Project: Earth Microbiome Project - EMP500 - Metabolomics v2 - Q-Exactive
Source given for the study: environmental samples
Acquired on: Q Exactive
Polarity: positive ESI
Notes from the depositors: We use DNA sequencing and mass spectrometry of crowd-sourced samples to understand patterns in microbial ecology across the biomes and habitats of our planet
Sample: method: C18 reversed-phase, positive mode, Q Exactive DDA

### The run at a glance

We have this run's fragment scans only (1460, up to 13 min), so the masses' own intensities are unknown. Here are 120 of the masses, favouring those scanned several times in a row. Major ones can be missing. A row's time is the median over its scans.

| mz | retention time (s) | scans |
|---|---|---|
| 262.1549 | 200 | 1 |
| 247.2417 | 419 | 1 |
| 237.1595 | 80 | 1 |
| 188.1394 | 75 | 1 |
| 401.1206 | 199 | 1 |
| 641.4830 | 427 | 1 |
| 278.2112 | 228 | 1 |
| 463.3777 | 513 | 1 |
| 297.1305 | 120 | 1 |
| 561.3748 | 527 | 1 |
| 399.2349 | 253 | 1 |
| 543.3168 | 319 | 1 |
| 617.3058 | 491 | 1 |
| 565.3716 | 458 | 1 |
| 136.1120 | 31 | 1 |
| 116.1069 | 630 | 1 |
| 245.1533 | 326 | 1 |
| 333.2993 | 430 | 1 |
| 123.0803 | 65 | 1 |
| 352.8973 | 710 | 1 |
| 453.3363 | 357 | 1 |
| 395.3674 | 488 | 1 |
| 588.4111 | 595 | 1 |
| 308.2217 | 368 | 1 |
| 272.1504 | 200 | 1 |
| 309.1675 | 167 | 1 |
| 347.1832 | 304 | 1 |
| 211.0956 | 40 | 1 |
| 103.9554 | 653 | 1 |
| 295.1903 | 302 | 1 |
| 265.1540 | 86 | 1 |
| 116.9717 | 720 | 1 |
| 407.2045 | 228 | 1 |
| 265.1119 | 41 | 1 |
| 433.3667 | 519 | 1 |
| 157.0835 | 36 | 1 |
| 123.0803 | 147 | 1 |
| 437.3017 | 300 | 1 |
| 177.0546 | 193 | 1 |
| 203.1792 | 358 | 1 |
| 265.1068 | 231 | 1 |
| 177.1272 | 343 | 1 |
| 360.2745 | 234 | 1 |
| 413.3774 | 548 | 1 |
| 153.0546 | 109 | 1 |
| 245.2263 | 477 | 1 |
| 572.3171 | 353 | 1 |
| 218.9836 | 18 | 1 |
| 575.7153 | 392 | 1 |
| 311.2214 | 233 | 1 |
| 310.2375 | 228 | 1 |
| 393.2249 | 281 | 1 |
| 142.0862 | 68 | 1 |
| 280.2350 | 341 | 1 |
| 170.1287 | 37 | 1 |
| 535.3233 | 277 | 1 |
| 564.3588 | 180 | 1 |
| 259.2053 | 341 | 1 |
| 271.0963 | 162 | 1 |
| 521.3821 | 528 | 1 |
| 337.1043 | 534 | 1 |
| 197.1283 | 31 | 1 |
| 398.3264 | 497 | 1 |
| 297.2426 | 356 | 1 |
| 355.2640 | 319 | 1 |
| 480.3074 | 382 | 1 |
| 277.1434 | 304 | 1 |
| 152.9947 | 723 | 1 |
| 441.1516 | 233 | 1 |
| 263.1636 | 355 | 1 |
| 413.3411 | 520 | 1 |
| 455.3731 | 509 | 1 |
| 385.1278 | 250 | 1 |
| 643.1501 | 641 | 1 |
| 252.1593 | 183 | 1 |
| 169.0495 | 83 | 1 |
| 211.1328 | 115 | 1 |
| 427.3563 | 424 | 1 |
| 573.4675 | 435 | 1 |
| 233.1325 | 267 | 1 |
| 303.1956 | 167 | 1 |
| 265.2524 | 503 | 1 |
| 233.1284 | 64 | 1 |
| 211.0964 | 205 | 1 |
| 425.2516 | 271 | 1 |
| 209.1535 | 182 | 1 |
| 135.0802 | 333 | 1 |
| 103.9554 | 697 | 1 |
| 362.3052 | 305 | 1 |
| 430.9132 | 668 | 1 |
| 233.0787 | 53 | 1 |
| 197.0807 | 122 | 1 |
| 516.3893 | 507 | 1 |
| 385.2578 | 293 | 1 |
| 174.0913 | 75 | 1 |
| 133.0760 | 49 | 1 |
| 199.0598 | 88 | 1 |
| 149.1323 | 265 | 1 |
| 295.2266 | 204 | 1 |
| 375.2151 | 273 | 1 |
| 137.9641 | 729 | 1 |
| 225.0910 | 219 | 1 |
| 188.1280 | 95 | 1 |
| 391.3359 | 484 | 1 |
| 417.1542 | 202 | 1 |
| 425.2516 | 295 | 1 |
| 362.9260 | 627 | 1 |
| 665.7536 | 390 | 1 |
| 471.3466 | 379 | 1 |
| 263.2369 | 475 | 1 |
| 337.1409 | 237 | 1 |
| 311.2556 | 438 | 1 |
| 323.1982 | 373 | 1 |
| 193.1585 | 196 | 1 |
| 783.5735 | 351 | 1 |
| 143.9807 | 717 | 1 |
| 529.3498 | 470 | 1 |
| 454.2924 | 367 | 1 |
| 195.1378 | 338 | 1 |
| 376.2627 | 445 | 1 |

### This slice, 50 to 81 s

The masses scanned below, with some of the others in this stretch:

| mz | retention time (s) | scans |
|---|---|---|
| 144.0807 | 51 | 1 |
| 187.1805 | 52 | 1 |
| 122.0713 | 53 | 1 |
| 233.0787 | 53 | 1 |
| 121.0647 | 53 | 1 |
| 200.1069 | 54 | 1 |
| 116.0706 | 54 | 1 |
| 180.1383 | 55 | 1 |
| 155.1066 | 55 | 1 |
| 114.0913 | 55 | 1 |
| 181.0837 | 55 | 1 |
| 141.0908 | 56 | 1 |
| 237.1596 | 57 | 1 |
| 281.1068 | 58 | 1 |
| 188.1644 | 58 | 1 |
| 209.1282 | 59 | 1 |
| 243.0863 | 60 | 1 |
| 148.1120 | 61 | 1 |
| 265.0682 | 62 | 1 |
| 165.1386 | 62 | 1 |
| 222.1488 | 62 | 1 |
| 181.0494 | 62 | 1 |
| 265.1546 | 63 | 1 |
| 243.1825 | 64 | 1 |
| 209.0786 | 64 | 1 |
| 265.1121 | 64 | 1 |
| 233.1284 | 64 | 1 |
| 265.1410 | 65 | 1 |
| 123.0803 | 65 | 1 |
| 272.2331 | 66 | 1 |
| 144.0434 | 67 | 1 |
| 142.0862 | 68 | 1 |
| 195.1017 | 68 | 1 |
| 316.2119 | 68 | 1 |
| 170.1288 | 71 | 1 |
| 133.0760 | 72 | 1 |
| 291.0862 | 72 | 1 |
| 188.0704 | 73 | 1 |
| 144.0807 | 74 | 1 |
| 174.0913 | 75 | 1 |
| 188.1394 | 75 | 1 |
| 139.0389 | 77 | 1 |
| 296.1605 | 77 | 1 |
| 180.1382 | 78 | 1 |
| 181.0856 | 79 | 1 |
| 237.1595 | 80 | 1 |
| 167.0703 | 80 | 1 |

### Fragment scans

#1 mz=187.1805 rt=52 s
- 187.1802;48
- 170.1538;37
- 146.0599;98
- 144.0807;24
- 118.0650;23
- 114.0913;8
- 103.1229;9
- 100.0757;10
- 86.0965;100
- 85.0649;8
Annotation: Ion C10H23N2O+, likely [M+H]+ of C10H22N2O; structure open.

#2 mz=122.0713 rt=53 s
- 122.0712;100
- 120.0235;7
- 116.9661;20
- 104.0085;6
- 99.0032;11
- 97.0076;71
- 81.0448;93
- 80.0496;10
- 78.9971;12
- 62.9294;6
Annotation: Composition C6H8N3+; not identified further.

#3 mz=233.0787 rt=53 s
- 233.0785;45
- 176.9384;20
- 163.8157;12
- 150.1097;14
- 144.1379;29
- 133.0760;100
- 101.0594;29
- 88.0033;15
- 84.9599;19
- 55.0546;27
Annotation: Likely inorganic or metal-containing ion. This scan alone may not settle the call. Confidence 0.78.

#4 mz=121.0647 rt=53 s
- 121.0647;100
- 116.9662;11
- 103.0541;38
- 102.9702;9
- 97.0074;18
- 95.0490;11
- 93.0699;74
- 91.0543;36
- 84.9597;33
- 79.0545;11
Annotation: Composition C8H9O+; not identified further. Confidence 1.00.
Annotated peaks: 121.0647 precursor; 103.0541 C8H7+ (loss of H2O); 95.0490 C6H7O+ (loss of C2H2); 93.0699 C7H9+ (loss of CO); 91.0543 C7H7+ (loss of CH2O); 79.0545 C6H7+ (loss of C2H2O)

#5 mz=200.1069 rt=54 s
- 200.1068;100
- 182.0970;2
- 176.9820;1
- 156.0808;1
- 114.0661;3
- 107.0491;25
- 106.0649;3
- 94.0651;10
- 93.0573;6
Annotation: Ion C13H14NO+, likely [M+H]+ of C13H13NO; structure open. Confidence 0.99.
Annotated peaks: 200.1068 precursor; 182.0970 C13H12N+ (loss of H2O); 107.0491 C7H7O+ (loss of C6H7N); 106.0649 C7H8N+ (loss of C6H6O); 94.0651 C6H8N+ (loss of C7H6O); 93.0573 C6H7N+•

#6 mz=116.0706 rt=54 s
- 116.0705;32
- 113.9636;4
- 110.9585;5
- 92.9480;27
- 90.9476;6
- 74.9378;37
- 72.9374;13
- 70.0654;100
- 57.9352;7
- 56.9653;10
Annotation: [M+H]+ of C5H9NO2, probably Proline, O=C(O)C1CCCN1. This scan alone may not settle the call. Confidence 0.76.
Structure candidates for C5H9NO2 [M+H]+, most likely first: 76% Proline, O=C(O)C1CCCN1; 24% none of these
Annotated peaks: 116.0705 precursor; 70.0654 C4H8N+ pyrrolinium (proline/pyrrolidine immonium)

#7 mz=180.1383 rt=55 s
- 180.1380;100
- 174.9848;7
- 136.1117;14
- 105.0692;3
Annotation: Composition C11H18NO+; not identified further. Confidence 1.00.
Annotated peaks: 180.1380 precursor; 136.1117 C9H14N+ (loss of C2H4O); 105.0692 C8H9+ (loss of C3H9NO)

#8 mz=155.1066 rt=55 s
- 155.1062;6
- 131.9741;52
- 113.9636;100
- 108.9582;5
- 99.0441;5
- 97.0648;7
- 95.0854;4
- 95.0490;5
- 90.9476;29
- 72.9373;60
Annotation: Ion C9H15O2+, likely [M+H]+ of C9H14O2; structure open. Some main peaks are unassigned, so the spectrum may be mixed.

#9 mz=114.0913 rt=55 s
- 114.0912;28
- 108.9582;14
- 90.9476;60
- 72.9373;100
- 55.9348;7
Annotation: Ion formula probably C6H12NO+. Some main peaks are unassigned, so the spectrum may be mixed.

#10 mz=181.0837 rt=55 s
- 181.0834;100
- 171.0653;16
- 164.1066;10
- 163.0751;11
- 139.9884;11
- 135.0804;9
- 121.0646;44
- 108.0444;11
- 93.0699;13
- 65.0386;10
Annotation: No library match. No formula scored well. Fragments with one fitting formula: 108.0444 C6H6NO+.

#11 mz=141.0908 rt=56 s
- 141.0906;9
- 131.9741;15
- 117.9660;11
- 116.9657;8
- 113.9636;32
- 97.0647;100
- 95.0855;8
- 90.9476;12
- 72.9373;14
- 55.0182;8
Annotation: Composition C8H13O2+; not identified further. Confidence 1.00.
Structure candidates for C8H12O2 [M+H]+, most likely first: 23% ethenyl hex-2-enoate, C=COC(=O)C=CCCC; 7% 6-ethenoxyhex-1-en-3-one, C=COCCCC(=O)C=C; 5% CCCC=CC(=O)CC=O (in silico); 4% 5-oxooct-6-enal, CC=CC(=O)CCCC=O; 4% ethenyl 4-methylpent-2-enoate, C=COC(=O)C=CC(C)C; 57% none of these
Annotated peaks: 141.0906 precursor; 97.0647 C6H9O+ (loss of C2H4O); 95.0855 C7H11+ (loss of CH2O2); 55.0182 C3H3O+ (loss of C5H10O)

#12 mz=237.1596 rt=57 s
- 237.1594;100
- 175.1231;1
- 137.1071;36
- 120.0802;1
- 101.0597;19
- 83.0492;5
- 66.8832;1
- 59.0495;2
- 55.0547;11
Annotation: Composition C13H21N2O2+; not identified further. Confidence 0.98.
Annotated peaks: 237.1594 precursor; 137.1071 C8H13N2+ (loss of C5H8O2); 101.0597 C5H9O2+ (loss of C8H12N2); 83.0492 C5H7O+ (loss of C8H14N2O); 59.0495 C3H7O+ (loss of C10H14N2O); 55.0547 C4H7+ (loss of C9H14N2O2)

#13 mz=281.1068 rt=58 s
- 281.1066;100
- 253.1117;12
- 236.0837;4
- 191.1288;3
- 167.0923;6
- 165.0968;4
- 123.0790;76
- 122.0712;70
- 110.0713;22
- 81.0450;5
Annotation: Ion formula probably C12H17N4O2S+. This scan alone may not settle the call. Confidence 0.72.
Structure candidates, most likely first: 27% Cc1ncc(Cn2c(C)c(CCO)sc2=O)c(N)n1 as [M+H]+; 3% Cc1ncc(C[n+]2csc(C(O)CO)c2C)c(N)n1 as [M]+; 70% none of these
Annotated peaks: 281.1066 precursor; 253.1117 C11H17N4OS+ (loss of CO); 191.1288 C10H15N4+ (loss of C2H2O2S); 167.0923 C7H11N4O+ (loss of C5H6OS); 123.0790 C6H9N3+•; 122.0712 C6H8N3+ (loss of C6H9NO2S); 110.0713 C5H8N3+ (loss of C7H9NO2S); 81.0450 C4H5N2+

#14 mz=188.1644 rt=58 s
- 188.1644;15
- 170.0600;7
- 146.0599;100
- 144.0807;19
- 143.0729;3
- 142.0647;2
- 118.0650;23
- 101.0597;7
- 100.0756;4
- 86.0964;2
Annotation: Composition C10H22NO2+; not identified further. Some main peaks are unassigned, so the spectrum may be mixed.

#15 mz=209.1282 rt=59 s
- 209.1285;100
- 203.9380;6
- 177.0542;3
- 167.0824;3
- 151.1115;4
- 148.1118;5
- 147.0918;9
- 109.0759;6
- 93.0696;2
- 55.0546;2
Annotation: Composition C11H17N2O2+; not identified further. Confidence 0.90.
Annotated peaks: 209.1285 precursor; 167.0824 C8H11N2O2+ (loss of C3H6); 151.1115 C10H15O+ (loss of CH2N2O); 148.1118 C10H14N+ (loss of CH3NO2); 147.0918 C9H11N2+ (loss of C2H6O2); 109.0759 C6H9N2+ (loss of C5H8O2); 93.0696 C7H9+ (loss of C4H8N2O2); 55.0546 C4H7+ (loss of C7H10N2O2)

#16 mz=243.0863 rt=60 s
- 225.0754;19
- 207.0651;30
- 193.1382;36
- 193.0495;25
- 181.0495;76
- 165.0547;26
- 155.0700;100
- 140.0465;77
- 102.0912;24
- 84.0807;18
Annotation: C11H15O6+ fits the precursor's mass; [M+H]+ of C11H14O6. Structure not assigned.
Annotated peaks: 225.0754 C11H13O5+ (loss of H2O); 207.0651 C11H11O4+ (loss of 2 H2O); 193.0495 C10H9O4+; 181.0495 C9H9O4+ (loss of C2H6O2); 165.0547 C9H9O3+ (loss of C2H6O3); 155.0700 C8H11O3+ (loss of C3H4O3); 140.0465 C7H8O3+•

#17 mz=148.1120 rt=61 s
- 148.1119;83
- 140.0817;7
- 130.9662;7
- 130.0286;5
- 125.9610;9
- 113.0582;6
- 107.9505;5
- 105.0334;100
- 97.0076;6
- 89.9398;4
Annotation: Ion formula probably C10H14N+. Possibly formed in the source. Some main peaks are unassigned, so the spectrum may be mixed.

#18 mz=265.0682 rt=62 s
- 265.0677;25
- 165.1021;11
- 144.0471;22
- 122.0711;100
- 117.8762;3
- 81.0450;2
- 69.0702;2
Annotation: Appears at about the same time as scan 16, and together they fit one molecule, C11H14O6, as [M+H]+ there and [M+Na]+ here. So this ion is probably C11H14NaO6+.

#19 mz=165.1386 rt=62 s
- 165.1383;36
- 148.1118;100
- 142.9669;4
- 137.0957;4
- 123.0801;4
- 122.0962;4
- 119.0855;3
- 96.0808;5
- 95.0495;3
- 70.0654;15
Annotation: Composition C10H17N2+; not identified further. Confidence 1.00.
Annotated peaks: 165.1383 precursor; 148.1118 C10H14N+ (loss of NH3); 122.0962 C8H12N+ (loss of C2H5N); 96.0808 C6H10N+ (loss of C4H7N); 70.0654 C4H8N+ (loss of C6H9N)

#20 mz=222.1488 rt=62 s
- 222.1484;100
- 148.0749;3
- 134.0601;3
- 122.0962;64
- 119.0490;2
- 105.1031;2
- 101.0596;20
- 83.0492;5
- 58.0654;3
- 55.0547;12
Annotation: Composition C13H20NO2+; not identified further. Confidence 1.00.
Annotated peaks: 222.1484 precursor; 148.0749 C9H10NO+ (loss of C4H10O); 134.0601 C8H8NO+ (loss of C5H12O); 122.0962 C8H12N+ (loss of C5H8O2); 101.0596 C5H9O2+ (loss of C8H11N); 83.0492 C5H7O+ (loss of C8H13NO); 55.0547 C4H7+ (loss of C9H13NO2)

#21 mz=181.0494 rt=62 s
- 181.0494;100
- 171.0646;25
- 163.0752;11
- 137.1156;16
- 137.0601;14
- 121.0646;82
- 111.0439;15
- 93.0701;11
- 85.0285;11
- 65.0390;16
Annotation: Composition C9H9O4+; not identified further. Possibly formed in the source. Confidence 0.97.
Annotated peaks: 181.0494 precursor; 137.0601 C8H9O2+ (loss of CO2); 111.0439 C6H7O2+ (loss of C3H2O2); 93.0701 C7H9+ (loss of C2O4); 85.0285 C4H5O2+ (loss of C5H4O2); 65.0390 C5H5+ (loss of C4H4O4)

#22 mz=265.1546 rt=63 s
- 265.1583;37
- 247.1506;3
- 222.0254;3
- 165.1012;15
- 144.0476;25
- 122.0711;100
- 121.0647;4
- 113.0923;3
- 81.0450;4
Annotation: Composition C14H21N2O3+; not identified further. This scan alone may not settle the call.

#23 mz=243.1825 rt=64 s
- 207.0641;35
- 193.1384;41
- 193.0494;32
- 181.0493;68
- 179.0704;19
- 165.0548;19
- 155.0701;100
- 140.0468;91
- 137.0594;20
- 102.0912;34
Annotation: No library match. No formula scored well. Fragments with one fitting formula: 102.0912 C5H12NO+.

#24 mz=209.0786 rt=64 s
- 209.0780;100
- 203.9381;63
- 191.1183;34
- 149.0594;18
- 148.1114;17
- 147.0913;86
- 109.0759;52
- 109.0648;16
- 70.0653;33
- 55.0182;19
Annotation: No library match. No formula scored well. Fragments with one fitting formula: 109.0648 C7H9O+, 70.0653 C4H8N+, 55.0182 C3H3O+. Possible markers: 70.0653 (proline immonium).

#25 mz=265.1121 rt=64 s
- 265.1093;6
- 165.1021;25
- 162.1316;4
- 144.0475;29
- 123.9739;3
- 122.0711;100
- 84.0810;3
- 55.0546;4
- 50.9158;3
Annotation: Composition C12H17N4OS+; not identified further. Confidence 1.00. Class: Diazines.
Annotated peaks: 265.1093 precursor; 165.1021 C9H13N2O+ (loss of C3H4N2S); 144.0475 C6H10NOS+ (loss of C6H7N3); 122.0711 C6H8N3+ (loss of C6H9NOS); 55.0546 C4H7+

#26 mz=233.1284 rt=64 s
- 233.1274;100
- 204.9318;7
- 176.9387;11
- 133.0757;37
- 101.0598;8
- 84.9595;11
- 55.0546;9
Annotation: Ion C13H17N2O2+, likely [M+H]+ of C13H16N2O2; structure open. This scan alone may not settle the call. Confidence 0.86.
Structure candidates for C13H16N2O2 [M+H]+, most likely first: 26% 2-(dimethylamino)-3-(1H-indol-3-yl)propanoic acid, CN(C)C(Cc1c[nH]c2ccccc12)C(=O)O; 74% none of these
Annotated peaks: 233.1274 precursor; 133.0757 C8H9N2+ (loss of C5H8O2); 101.0598 C5H9O2+ (loss of C8H8N2); 55.0546 C4H7+ (loss of C9H10N2O2)

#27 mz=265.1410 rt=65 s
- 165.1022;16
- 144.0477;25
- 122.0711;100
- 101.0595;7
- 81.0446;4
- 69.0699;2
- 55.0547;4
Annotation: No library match. Tentative formulas, best first: C11H17N6O2+ 0.11. Fragments with one fitting formula: 122.0711 C6H8N3+, 101.0595 C5H9O2+.

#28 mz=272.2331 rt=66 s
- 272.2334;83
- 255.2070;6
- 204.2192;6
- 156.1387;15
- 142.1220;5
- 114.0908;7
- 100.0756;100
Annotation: Composition C14H30N3O2+; not identified further. This scan alone may not settle the call. Confidence 0.96.
Annotated peaks: 272.2334 precursor; 255.2070 C14H27N2O2+ (loss of NH3); 156.1387 C9H18NO+ (loss of C5H12N2O); 142.1220 C8H16NO+ (loss of C6H14N2O); 114.0908 C6H12NO+ (loss of C8H18N2O); 100.0756 C5H10NO+ (loss of C9H20N2O)

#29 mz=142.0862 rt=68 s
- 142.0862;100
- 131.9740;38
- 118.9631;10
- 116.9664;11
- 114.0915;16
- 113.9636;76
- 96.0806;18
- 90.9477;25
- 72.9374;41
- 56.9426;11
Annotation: Ion formula probably C7H12NO2+. Some main peaks are unassigned, so the spectrum may be mixed.

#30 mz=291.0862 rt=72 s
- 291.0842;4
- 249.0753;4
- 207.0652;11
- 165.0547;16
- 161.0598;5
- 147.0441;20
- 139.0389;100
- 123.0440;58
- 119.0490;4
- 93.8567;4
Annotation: Neutral formula C15H14O6 ([M+H]+); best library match epicatechin, SMILES Oc1cc(O)c2c(c1)OC(c1ccc(O)c(O)c1)C(O)C2. The spectrum does not separate it from 3`,4,4`,5,7-Pentahydroxyflavan (Oc1cc(O)c2c(c1)OC(c1ccc(O)c(O)c1)CC2O). Belongs to Flavonoids.
Annotated peaks: 291.0842 precursor; 249.0753 C13H13O5+ (loss of C2H2O); 207.0652 C11H11O4+ (loss of C4H4O2); 165.0547 C9H9O3+ (loss of C6H6O3); 161.0598 C10H9O2+ (loss of C5H6O4); 147.0441 C9H7O2+ (loss of C6H8O4); 139.0389 C7H7O3+ (loss of C8H8O3); 123.0440 C7H7O2+ (loss of C8H8O4); 119.0490 C8H7O+ (loss of C7H8O5)

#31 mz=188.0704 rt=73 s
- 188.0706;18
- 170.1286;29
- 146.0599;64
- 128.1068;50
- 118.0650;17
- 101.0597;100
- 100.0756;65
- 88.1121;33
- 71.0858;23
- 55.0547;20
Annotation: Composition C11H10NO2+; not identified further.

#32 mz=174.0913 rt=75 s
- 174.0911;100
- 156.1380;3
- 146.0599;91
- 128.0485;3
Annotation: Ion C11H12NO+, likely [M+H]+ of C11H11NO; structure open. Confidence 0.91.
Annotated peaks: 174.0911 precursor; 146.0599 C9H8NO+ (loss of C2H4)

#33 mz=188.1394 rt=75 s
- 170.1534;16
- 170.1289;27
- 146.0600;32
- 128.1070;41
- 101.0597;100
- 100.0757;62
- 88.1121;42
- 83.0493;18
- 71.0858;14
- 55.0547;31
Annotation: Ion C8H18N3O2+, likely [M+H]+ of C8H17N3O2; structure open. Confidence 0.71.
Annotated peaks: 170.1289 C8H16N3O+ (loss of H2O); 128.1070 C7H14NO+ (loss of CH4N2O); 101.0597 C5H9O2+ (loss of C3H9N3); 100.0757 C5H10NO+ (loss of C3H8N2O); 88.1121 C5H14N+ (loss of C3H4N2O2); 83.0493 C5H7O+ (loss of C3H11N3O); 71.0858 C5H11+ (loss of C3H7N3O2); 55.0547 C4H7+ (loss of C4H11N3O2)

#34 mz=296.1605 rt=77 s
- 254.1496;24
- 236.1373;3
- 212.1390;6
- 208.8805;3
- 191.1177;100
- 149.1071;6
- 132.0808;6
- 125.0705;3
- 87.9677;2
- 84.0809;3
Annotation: Ion formula probably C14H22N3O4+. Confidence 0.80.
Annotated peaks: 254.1496 C12H20N3O3+ (loss of C2H2O); 212.1390 C10H18N3O2+ (loss of C4H4O2); 191.1177 C11H15N2O+ (loss of C3H7NO3); 149.1071 C9H13N2+ (loss of C5H9NO4); 132.0808 C9H10N+ (loss of C5H12N2O4)

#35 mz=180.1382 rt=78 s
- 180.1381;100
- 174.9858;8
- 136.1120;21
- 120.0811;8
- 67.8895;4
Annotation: Composition C11H18NO+; not identified further. Confidence 0.98.
Annotated peaks: 180.1381 precursor; 136.1120 C9H14N+ (loss of C2H4O); 120.0811 C8H10N+ (loss of C3H8O)

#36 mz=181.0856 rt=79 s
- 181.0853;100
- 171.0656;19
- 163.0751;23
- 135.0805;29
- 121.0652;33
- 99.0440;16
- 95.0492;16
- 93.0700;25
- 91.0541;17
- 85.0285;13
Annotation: Composition C10H13O3+; not identified further. Confidence 1.00.
Annotated peaks: 181.0853 precursor; 163.0751 C10H11O2+ (loss of H2O); 135.0805 C9H11O+ (loss of CH2O2); 121.0652 C8H9O+ (loss of C2H4O2); 99.0440 C5H7O2+ (loss of C5H6O); 95.0492 C6H7O+ (loss of C4H6O2); 93.0700 C7H9+ (loss of C3H4O3); 91.0541 C7H7+ (loss of C3H6O3); 85.0285 C4H5O2+ (loss of C6H8O)

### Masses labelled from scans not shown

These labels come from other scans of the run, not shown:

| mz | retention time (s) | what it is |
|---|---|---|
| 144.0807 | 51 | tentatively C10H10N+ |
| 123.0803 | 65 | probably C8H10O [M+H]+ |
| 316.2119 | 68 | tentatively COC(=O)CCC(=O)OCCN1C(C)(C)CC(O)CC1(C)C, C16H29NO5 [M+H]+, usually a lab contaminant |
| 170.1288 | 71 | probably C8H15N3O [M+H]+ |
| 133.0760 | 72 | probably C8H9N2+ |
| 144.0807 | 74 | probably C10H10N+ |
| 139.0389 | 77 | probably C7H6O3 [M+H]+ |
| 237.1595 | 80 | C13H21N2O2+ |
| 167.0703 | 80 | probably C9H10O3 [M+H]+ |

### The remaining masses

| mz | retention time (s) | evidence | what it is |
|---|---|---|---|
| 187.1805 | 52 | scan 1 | probably C10H22N2O [M+H]+ |
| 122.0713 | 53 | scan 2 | probably C6H8N3+ |
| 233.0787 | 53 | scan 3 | probably an inorganic or metal-containing ion |
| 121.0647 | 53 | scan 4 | C8H9O+ |
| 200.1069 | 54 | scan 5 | probably C13H13NO [M+H]+ |
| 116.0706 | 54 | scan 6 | likely Proline, C5H9NO2 [M+H]+ |
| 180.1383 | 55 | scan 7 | C11H18NO+ |
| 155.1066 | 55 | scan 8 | probably C9H14O2 [M+H]+ (the spectrum may be mixed) |
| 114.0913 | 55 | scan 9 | tentatively C6H12NO+ (the spectrum may be mixed) |
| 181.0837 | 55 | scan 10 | not assigned |
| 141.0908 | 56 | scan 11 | C8H13O2+ |
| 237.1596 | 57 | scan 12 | C13H21N2O2+ |
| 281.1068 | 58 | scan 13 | tentatively C12H17N4O2S+ |
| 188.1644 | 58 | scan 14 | probably C10H22NO2+ (the spectrum may be mixed) |
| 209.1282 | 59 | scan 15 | C11H17N2O2+ |
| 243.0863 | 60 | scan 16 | probably C11H14O6 [M+H]+ |
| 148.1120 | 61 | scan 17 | tentatively C10H14N+ (the spectrum may be mixed) |
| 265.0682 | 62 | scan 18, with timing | probably [M+Na]+ of the molecule that gives 243.0863 (C11H14O6) |
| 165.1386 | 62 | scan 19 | C10H17N2+ |
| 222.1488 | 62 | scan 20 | C13H20NO2+ |
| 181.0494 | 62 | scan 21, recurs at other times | C9H9O4+ (perhaps background, or a peak's tail) |
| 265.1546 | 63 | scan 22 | probably C14H21N2O3+ |
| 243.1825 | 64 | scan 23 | not assigned |
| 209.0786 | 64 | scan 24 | not assigned |
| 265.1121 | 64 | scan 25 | C12H17N4OS+ |
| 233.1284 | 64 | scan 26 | probably C13H16N2O2 [M+H]+ |
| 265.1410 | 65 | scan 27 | not assigned |
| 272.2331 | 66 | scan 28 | probably C14H30N3O2+ |
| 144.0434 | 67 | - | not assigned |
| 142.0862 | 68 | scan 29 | tentatively C7H12NO2+ (the spectrum may be mixed) |
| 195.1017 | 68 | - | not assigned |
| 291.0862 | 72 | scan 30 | putatively epicatechin or an isomer, C15H14O6 [M+H]+ |
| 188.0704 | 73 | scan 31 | probably C11H10NO2+ |
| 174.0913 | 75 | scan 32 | probably C11H11NO [M+H]+ |
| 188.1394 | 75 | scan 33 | probably C8H17N3O2 [M+H]+ |
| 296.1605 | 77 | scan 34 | tentatively C14H22N3O4+ |
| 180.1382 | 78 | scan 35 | C11H18NO+ |
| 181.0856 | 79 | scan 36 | C10H13O3+ |

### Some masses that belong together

- At 60 s, 2 masses probably come from one molecule, C11H14O6: 243.0863 [M+H]+ and 265.0682 [M+Na]+.